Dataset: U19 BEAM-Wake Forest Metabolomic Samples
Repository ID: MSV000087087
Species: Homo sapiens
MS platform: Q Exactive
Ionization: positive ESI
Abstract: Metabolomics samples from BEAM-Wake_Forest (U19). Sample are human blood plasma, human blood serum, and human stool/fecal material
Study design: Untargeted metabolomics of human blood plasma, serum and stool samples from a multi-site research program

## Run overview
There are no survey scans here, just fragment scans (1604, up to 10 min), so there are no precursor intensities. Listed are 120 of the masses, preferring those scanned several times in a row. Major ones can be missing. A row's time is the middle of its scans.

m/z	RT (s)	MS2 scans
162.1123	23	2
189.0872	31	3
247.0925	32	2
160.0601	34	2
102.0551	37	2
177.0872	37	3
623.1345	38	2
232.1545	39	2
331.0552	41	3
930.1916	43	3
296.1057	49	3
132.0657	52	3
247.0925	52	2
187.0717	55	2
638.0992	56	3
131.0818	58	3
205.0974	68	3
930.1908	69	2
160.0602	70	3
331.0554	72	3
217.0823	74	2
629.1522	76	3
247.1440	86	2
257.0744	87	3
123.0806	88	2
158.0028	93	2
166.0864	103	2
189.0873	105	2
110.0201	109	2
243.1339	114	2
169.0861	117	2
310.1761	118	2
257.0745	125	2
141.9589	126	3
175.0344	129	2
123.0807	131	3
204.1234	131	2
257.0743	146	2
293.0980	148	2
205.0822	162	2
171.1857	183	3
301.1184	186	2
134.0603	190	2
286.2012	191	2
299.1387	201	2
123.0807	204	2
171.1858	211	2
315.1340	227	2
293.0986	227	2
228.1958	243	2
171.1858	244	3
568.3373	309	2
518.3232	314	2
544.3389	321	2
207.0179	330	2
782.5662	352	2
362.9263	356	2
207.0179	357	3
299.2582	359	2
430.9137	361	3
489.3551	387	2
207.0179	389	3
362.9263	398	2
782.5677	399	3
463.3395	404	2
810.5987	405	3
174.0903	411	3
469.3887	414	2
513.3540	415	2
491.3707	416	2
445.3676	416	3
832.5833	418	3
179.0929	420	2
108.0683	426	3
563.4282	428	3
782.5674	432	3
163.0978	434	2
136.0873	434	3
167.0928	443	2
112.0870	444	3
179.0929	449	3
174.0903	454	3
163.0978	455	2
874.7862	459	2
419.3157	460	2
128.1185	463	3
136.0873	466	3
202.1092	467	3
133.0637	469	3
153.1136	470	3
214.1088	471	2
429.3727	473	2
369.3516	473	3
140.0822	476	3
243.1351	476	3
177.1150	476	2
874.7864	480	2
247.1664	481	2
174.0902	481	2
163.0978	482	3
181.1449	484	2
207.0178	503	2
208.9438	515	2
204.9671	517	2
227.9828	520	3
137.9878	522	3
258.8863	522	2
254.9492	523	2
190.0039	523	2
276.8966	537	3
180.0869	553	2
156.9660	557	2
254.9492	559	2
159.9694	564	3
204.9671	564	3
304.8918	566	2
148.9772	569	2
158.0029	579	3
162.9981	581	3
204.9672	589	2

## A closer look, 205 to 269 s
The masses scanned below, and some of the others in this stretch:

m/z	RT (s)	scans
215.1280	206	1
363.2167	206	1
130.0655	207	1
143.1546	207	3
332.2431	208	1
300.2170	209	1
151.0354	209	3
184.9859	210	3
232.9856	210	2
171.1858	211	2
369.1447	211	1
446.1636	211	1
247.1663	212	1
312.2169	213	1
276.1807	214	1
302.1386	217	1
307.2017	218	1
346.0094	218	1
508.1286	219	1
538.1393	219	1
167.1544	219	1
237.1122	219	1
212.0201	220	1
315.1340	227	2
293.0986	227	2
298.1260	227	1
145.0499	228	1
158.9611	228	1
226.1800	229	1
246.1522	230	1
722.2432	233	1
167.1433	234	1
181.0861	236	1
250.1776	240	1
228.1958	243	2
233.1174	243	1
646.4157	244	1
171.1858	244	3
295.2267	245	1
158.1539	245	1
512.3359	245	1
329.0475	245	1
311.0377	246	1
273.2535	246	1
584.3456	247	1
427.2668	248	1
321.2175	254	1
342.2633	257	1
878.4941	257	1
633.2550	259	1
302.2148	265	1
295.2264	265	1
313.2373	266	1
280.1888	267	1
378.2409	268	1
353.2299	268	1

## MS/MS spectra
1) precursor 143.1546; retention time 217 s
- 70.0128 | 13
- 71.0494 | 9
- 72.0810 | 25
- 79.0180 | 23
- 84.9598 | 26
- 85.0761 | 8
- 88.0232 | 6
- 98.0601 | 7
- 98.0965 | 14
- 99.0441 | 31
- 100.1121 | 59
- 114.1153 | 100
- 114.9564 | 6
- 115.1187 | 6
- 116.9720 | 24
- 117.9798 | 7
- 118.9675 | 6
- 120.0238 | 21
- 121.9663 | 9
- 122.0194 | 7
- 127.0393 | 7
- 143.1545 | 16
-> C8H19N2+; most likely C8H18N2 as [M+H]+. No structure assigned.
Peaks: m/z 72.0810 C4H10N+ loss of C4H9N | m/z 85.0761 C4H9N2+ loss of C4H10 | m/z 98.0965 C6H12N+ loss of C2H7N | m/z 100.1121 C6H14N+ loss of C2H5N | m/z 143.1545 C8H19N2+ precursor

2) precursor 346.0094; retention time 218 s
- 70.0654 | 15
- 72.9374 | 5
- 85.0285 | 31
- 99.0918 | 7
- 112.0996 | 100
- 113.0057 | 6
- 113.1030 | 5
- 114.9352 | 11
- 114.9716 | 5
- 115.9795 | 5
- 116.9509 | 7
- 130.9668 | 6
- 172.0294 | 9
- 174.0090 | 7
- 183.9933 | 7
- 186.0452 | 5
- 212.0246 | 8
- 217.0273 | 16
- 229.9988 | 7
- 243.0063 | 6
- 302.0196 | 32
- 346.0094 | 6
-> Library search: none. No confident formula. Mass differences fit CO2 to 302.0196. Fragments with one fitting formula: 99.0918 C5H11N2+, 85.0285 C4H5O2+, 70.0654 C4H8N+.

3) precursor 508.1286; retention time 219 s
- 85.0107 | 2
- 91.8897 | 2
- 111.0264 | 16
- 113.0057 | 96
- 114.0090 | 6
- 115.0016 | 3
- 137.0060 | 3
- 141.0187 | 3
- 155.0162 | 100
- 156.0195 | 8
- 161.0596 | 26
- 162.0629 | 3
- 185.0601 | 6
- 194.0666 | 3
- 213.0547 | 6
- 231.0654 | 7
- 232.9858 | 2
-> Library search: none. No confident formula.

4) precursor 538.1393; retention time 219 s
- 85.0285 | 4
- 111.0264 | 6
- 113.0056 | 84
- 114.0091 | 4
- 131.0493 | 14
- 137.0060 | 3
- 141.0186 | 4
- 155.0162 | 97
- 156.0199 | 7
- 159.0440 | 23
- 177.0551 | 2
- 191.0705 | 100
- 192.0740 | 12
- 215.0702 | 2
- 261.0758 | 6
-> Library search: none. No confident formula.

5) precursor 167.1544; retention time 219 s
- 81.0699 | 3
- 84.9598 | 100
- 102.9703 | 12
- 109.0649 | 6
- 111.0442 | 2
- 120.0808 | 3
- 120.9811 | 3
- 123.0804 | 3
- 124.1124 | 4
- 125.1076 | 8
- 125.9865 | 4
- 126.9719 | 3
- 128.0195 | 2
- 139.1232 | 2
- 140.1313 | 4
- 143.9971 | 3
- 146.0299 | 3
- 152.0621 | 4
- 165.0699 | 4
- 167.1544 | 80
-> Tentative composition C10H19N2+. This spectrum alone may not be enough to confirm it.

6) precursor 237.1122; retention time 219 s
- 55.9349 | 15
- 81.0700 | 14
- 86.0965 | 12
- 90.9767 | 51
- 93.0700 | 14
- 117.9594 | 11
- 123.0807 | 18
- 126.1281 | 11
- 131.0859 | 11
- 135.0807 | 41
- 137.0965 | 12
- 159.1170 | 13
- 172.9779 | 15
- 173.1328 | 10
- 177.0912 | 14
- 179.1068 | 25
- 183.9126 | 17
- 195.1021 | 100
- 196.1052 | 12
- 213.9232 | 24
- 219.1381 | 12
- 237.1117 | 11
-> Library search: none. No confident formula. Mass differences fit C2H2O to 195.1021, C2H4O2 to 177.0912. Fragments with one fitting formula: 159.1170 C12H15+, 137.0965 C9H13O+, 135.0807 C9H11O+, 131.0859 C10H11+, 123.0807 C8H11O+, 93.0700 C7H9+, 86.0965 C5H12N+, 81.0700 C6H9+.

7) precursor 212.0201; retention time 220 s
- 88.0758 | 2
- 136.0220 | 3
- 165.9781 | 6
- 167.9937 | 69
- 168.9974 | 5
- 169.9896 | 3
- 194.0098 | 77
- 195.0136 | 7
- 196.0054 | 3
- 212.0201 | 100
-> [M+H]+ of C9H9NOS2, probably 2-(1,3-benzothiazol-2-ylsulfanyl)ethanol, OCCSc1nc2ccccc2s1.
Peaks: m/z 165.9781 C7H4NS2+ loss of C2H6O | m/z 167.9937 C7H6NS2+ loss of C2H4O | m/z 194.0098 C9H8NS2+ loss of H2O | m/z 212.0201 C9H10NOS2+ precursor
Possible structures for C9H9NOS2 [M+H]+ (probability): 2-(1,3-benzothiazol-2-ylsulfanyl)ethanol, OCCSc1nc2ccccc2s1 0.78 | other 0.22

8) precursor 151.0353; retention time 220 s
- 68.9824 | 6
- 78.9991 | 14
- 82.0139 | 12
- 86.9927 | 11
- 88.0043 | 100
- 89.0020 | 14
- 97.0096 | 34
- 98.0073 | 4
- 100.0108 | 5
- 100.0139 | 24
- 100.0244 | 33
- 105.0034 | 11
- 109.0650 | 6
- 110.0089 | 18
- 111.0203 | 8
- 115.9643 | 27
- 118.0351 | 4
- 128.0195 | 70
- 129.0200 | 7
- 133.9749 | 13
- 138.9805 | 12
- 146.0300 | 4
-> Likely magnesium adduct ion: MgC5H7N2O2+. This scan alone may not settle the call.

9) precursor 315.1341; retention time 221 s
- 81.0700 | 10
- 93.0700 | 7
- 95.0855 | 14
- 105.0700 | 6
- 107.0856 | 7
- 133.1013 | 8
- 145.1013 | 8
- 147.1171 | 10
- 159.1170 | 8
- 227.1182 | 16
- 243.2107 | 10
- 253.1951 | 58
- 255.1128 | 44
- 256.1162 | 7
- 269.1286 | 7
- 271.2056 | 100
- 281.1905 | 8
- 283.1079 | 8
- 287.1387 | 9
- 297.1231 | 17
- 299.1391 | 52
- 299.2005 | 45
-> Tentative composition C17H19N2O4+. Much of the strong signal is not assigned to this ion.

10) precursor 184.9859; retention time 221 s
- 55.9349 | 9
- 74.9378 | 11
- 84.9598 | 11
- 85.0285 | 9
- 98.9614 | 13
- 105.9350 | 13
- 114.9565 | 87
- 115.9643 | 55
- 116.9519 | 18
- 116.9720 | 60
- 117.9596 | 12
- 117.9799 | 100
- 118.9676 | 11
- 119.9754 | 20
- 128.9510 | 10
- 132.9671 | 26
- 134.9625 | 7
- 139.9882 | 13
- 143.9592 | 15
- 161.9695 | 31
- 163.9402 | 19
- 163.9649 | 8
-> Reads as inorganic or metal-containing ion.

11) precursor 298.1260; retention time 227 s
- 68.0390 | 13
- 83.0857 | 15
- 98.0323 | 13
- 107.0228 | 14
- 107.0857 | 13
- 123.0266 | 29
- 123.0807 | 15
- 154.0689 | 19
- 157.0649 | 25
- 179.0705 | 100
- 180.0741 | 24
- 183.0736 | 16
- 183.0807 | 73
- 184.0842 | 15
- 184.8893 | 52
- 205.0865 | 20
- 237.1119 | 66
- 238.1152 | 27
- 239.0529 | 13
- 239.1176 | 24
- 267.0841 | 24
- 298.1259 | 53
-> Tentative composition C18H20NOS+. Much of the strong signal is not assigned to this ion.

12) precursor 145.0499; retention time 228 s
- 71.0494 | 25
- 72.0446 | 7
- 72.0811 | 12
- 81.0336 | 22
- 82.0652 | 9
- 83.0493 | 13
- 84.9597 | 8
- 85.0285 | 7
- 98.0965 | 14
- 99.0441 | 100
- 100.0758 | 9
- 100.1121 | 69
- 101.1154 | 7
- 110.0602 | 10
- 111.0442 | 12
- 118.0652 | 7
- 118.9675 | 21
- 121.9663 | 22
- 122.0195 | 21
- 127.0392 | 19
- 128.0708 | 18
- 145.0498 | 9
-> The ion is C6H9O4+.

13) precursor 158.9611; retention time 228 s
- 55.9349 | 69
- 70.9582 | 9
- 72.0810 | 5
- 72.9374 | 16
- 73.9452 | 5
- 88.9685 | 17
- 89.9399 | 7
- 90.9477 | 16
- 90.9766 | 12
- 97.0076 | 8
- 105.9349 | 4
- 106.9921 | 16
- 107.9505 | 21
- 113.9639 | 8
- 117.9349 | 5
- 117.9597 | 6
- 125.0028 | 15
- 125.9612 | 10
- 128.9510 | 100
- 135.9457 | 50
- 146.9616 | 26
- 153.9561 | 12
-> Reads as inorganic or metal-containing ion.

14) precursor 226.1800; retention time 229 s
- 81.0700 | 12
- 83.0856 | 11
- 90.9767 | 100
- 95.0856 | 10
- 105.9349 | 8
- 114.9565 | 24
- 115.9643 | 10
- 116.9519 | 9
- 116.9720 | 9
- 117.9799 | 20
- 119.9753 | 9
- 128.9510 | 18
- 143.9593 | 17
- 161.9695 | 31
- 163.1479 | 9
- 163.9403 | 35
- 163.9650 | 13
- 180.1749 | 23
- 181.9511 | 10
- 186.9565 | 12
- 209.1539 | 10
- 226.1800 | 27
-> Tentative composition C13H24NO2+. This scan alone may not settle the call. Much of the strong signal is not assigned to this ion.

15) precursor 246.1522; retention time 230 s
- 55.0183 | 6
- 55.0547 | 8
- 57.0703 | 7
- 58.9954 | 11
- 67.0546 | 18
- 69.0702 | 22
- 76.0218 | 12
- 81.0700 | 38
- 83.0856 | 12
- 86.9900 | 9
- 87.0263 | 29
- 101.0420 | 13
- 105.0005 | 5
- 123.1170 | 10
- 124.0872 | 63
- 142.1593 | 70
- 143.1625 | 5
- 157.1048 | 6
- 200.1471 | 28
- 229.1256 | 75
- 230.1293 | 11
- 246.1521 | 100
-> Tentatively 2-octyl-1,3-thiazolidine-4-carboxylic acid, CCCCCCCCC1NC(C(=O)O)CS1 (C12H23NO2S, [M+H]+).
Peaks: m/z 55.0183 C3H3O+ loss of C9H21NOS | m/z 55.0547 C4H7+ loss of C8H17NO2S | m/z 57.0703 C4H9+ loss of C8H15NO2S | m/z 58.9954 C2H3S+ loss of C10H21NO2 | m/z 67.0546 C5H7+ loss of C7H17NO2S | m/z 69.0702 C5H9+ loss of C7H15NO2S | m/z 76.0218 C2H6NS+ loss of C10H18O2 | m/z 81.0700 C6H9+ loss of C6H15NO2S | m/z 83.0856 C6H11+ loss of C6H13NO2S | m/z 86.9900 C3H3OS+ loss of C9H21NO | m/z 87.0263 C4H7S+ loss of C8H17NO2 | m/z 101.0420 C5H9S+ loss of C7H15NO2 | m/z 105.0005 C3H5O2S+ loss of C9H19N | m/z 123.1170 C9H15+ loss of C3H9NO2S | m/z 142.1593 C9H20N+ loss of C3H4O2S | m/z 157.1048 C9H17S+ loss of C3H7NO2 | m/z 200.1471 C11H22NS+ loss of CH2O2 | m/z 229.1256 C12H21O2S+ loss of NH3 | m/z 246.1521 C12H24NO2S+ precursor
Possible structures for C12H23NO2S [M+H]+ (probability): 2-octyl-1,3-thiazolidine-4-carboxylic acid, CCCCCCCCC1NC(C(=O)O)CS1 0.67 | 2-heptyl-2-methyl-1,3-thiazolidine-4-carboxylic acid, CCCCCCCC1(C)NC(C(=O)O)CS1 0.03 | other 0.30

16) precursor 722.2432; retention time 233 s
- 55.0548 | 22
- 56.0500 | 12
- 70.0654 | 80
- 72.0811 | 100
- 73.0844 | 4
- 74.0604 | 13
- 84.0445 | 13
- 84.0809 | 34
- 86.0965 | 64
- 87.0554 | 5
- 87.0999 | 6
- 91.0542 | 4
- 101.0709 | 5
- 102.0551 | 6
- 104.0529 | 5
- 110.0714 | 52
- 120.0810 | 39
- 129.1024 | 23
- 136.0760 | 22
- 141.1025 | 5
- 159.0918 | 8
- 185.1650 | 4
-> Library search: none. No confident formula. Fragments with one fitting formula: 159.0918 C10H11N2+, 141.1025 C7H13N2O+, 136.0760 C8H10NO+, 129.1024 C6H13N2O+, 120.0810 C8H10N+, 110.0714 C5H8N3+, 102.0551 C4H8NO2+, 101.0709 C4H9N2O+, 87.0554 C3H7N2O+, 86.0965 C5H12N+, 84.0809 C5H10N+, 84.0445 C4H6NO+, 74.0604 C3H8NO+, 72.0811 C4H10N+, 70.0654 C4H8N+, 56.0500 C3H6N+, 55.0548 C4H7+.

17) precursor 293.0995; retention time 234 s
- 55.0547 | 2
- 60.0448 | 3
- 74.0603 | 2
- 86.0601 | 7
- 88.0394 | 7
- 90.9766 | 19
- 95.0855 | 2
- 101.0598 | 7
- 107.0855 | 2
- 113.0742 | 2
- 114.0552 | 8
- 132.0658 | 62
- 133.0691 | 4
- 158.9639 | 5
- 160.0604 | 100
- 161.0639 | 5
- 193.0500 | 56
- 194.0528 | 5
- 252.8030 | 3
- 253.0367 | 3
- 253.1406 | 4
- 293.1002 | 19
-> C10H17N2O8+; most likely C10H16N2O8 as [M+H]+. No structure assigned.
Peaks: m/z 86.0601 C4H8NO+ | m/z 88.0394 C3H6NO2+ | m/z 101.0598 C5H9O2+ loss of C5H8N2O6 | m/z 114.0552 C5H8NO2+ loss of C5H9NO6 | m/z 132.0658 C5H10NO3+ loss of C5H7NO5 | m/z 160.0604 C6H10NO4+ loss of C4H7NO4 | m/z 293.1002 C10H17N2O8+ precursor

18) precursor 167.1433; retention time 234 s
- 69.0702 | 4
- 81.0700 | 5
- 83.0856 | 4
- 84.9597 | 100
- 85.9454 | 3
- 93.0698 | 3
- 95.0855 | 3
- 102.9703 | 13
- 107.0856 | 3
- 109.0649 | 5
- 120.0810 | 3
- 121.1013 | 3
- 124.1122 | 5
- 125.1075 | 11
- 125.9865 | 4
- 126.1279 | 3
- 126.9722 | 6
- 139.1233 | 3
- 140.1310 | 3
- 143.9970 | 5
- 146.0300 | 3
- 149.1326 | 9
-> The ion is C11H19O+.

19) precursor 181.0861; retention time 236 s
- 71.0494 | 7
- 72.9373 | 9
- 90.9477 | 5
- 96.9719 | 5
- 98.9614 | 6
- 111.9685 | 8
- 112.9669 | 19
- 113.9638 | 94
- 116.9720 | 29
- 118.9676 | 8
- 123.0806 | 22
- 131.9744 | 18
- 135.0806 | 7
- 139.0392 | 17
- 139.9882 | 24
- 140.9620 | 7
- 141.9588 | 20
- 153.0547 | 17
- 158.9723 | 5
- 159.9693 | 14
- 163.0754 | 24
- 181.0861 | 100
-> C10H13O3+; most likely C10H12O3 as [M+H]+. No structure assigned. Much of the strong signal is not assigned to this ion.

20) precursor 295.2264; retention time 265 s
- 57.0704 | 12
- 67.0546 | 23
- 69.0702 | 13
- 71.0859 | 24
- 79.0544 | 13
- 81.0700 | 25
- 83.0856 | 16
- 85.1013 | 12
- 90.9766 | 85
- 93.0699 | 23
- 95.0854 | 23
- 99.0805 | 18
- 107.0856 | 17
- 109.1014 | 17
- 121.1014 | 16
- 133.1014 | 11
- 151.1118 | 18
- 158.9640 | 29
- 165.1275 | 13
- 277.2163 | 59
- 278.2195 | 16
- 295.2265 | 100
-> C18H31O3+; most likely C18H30O3 as [M+H]+. No structure assigned.
Peaks: m/z 57.0704 C4H9+ | m/z 67.0546 C5H7+ | m/z 69.0702 C5H9+ | m/z 71.0859 C5H11+ | m/z 79.0544 C6H7+ | m/z 81.0700 C6H9+ | m/z 83.0856 C6H11+ | m/z 85.1013 C6H13+ | m/z 93.0699 C7H9+ | m/z 95.0854 C7H11+ | m/z 99.0805 C6H11O+ loss of C12H20O2 | m/z 107.0856 C8H11+ loss of C10H20O3 | m/z 109.1014 C8H13+ loss of C10H18O3 | m/z 121.1014 C9H13+ loss of C9H18O3 | m/z 133.1014 C10H13+ loss of C8H18O3 | m/z 151.1118 C10H15O+ loss of C8H16O2 | m/z 165.1275 C11H17O+ loss of C7H14O2 | m/z 277.2163 C18H29O2+ loss of H2O | m/z 295.2265 C18H31O3+ precursor

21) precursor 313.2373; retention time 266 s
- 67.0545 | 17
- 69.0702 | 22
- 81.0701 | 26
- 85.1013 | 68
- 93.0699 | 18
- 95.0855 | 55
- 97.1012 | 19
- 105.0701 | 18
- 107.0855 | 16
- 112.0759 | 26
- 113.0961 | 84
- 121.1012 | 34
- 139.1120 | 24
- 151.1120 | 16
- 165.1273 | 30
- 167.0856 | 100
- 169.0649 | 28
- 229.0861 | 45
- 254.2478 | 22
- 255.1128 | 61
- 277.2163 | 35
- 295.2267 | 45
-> The ion is C18H33O4+.
Peaks: m/z 67.0545 C5H7+ | m/z 69.0702 C5H9+ | m/z 81.0701 C6H9+ | m/z 85.1013 C6H13+ | m/z 93.0699 C7H9+ | m/z 95.0855 C7H11+ | m/z 97.1012 C7H13+ | m/z 105.0701 C8H9+ | m/z 107.0855 C8H11+ | m/z 113.0961 C7H13O+ | m/z 121.1012 C9H13+ loss of C9H20O4 | m/z 139.1120 C9H15O+ loss of C9H18O3 | m/z 151.1120 C10H15O+ loss of C8H18O3 | m/z 165.1273 C11H17O+ loss of C7H16O3 | m/z 277.2163 C18H29O2+ loss of 2 H2O | m/z 295.2267 C18H31O3+ loss of H2O

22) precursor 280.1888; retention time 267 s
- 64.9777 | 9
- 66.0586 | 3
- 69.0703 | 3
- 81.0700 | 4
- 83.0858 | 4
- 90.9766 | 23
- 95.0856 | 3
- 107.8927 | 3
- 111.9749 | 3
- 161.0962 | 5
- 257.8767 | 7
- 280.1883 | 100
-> The ion is C14H27NNaO3+. This ion alone may not settle the call.

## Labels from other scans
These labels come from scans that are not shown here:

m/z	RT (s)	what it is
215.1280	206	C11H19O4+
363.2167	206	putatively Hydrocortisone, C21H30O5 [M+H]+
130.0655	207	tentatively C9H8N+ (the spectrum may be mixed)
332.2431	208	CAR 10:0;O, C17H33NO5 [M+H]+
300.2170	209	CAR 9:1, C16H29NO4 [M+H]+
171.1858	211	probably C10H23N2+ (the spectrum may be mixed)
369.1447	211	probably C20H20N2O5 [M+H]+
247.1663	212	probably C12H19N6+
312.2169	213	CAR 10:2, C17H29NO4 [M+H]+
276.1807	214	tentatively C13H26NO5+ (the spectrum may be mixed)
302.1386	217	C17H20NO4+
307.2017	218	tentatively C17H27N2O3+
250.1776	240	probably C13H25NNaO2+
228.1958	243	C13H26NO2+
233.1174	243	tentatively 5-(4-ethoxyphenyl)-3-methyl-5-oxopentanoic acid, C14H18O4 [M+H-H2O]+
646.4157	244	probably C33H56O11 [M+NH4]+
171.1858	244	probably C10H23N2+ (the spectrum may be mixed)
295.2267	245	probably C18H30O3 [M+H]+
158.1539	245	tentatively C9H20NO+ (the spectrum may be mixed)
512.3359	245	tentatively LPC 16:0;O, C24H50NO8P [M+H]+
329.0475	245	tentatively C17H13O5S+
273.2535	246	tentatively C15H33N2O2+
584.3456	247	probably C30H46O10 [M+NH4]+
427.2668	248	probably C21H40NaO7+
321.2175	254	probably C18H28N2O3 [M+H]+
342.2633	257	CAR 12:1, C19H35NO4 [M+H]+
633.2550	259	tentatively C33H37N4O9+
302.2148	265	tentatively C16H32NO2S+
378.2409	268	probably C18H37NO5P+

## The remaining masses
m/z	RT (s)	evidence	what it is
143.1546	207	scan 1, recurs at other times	probably C8H18N2 [M+H]+ (perhaps background, or a peak's tail)
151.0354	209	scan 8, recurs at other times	probably a magnesium adduct ion (perhaps background, or a peak's tail)
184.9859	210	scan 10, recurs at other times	probably an inorganic or metal-containing ion (perhaps background, or a peak's tail)
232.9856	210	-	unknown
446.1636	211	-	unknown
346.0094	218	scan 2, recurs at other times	unknown (perhaps background, or a peak's tail)
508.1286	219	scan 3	unknown
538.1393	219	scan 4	unknown
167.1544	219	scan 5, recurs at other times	tentatively C10H19N2+ (perhaps background, or a peak's tail)
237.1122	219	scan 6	unknown
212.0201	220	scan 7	likely 2-(1,3-benzothiazol-2-ylsulfanyl)ethanol, C9H9NOS2 [M+H]+, usually a lab contaminant
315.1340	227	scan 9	tentatively C17H19N2O4+ (the spectrum may be mixed)
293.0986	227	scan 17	probably C10H16N2O8 [M+H]+
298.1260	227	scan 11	tentatively C18H20NOS+ (the spectrum may be mixed)
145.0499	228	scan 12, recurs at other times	probably C6H9O4+ (perhaps background, or a peak's tail)
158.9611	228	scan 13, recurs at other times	probably an inorganic or metal-containing ion (perhaps background, or a peak's tail)
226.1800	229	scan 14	tentatively C13H24NO2+ (the spectrum may be mixed)
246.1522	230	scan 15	tentatively 2-octyl-1,3-thiazolidine-4-carboxylic acid, C12H23NO2S [M+H]+
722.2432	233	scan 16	unknown
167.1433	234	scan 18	probably C11H19O+
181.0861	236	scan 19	probably C10H12O3 [M+H]+ (the spectrum may be mixed)
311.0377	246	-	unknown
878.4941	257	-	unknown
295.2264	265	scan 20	probably C18H30O3 [M+H]+
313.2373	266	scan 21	C18H33O4+
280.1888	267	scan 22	probably C14H27NNaO3+
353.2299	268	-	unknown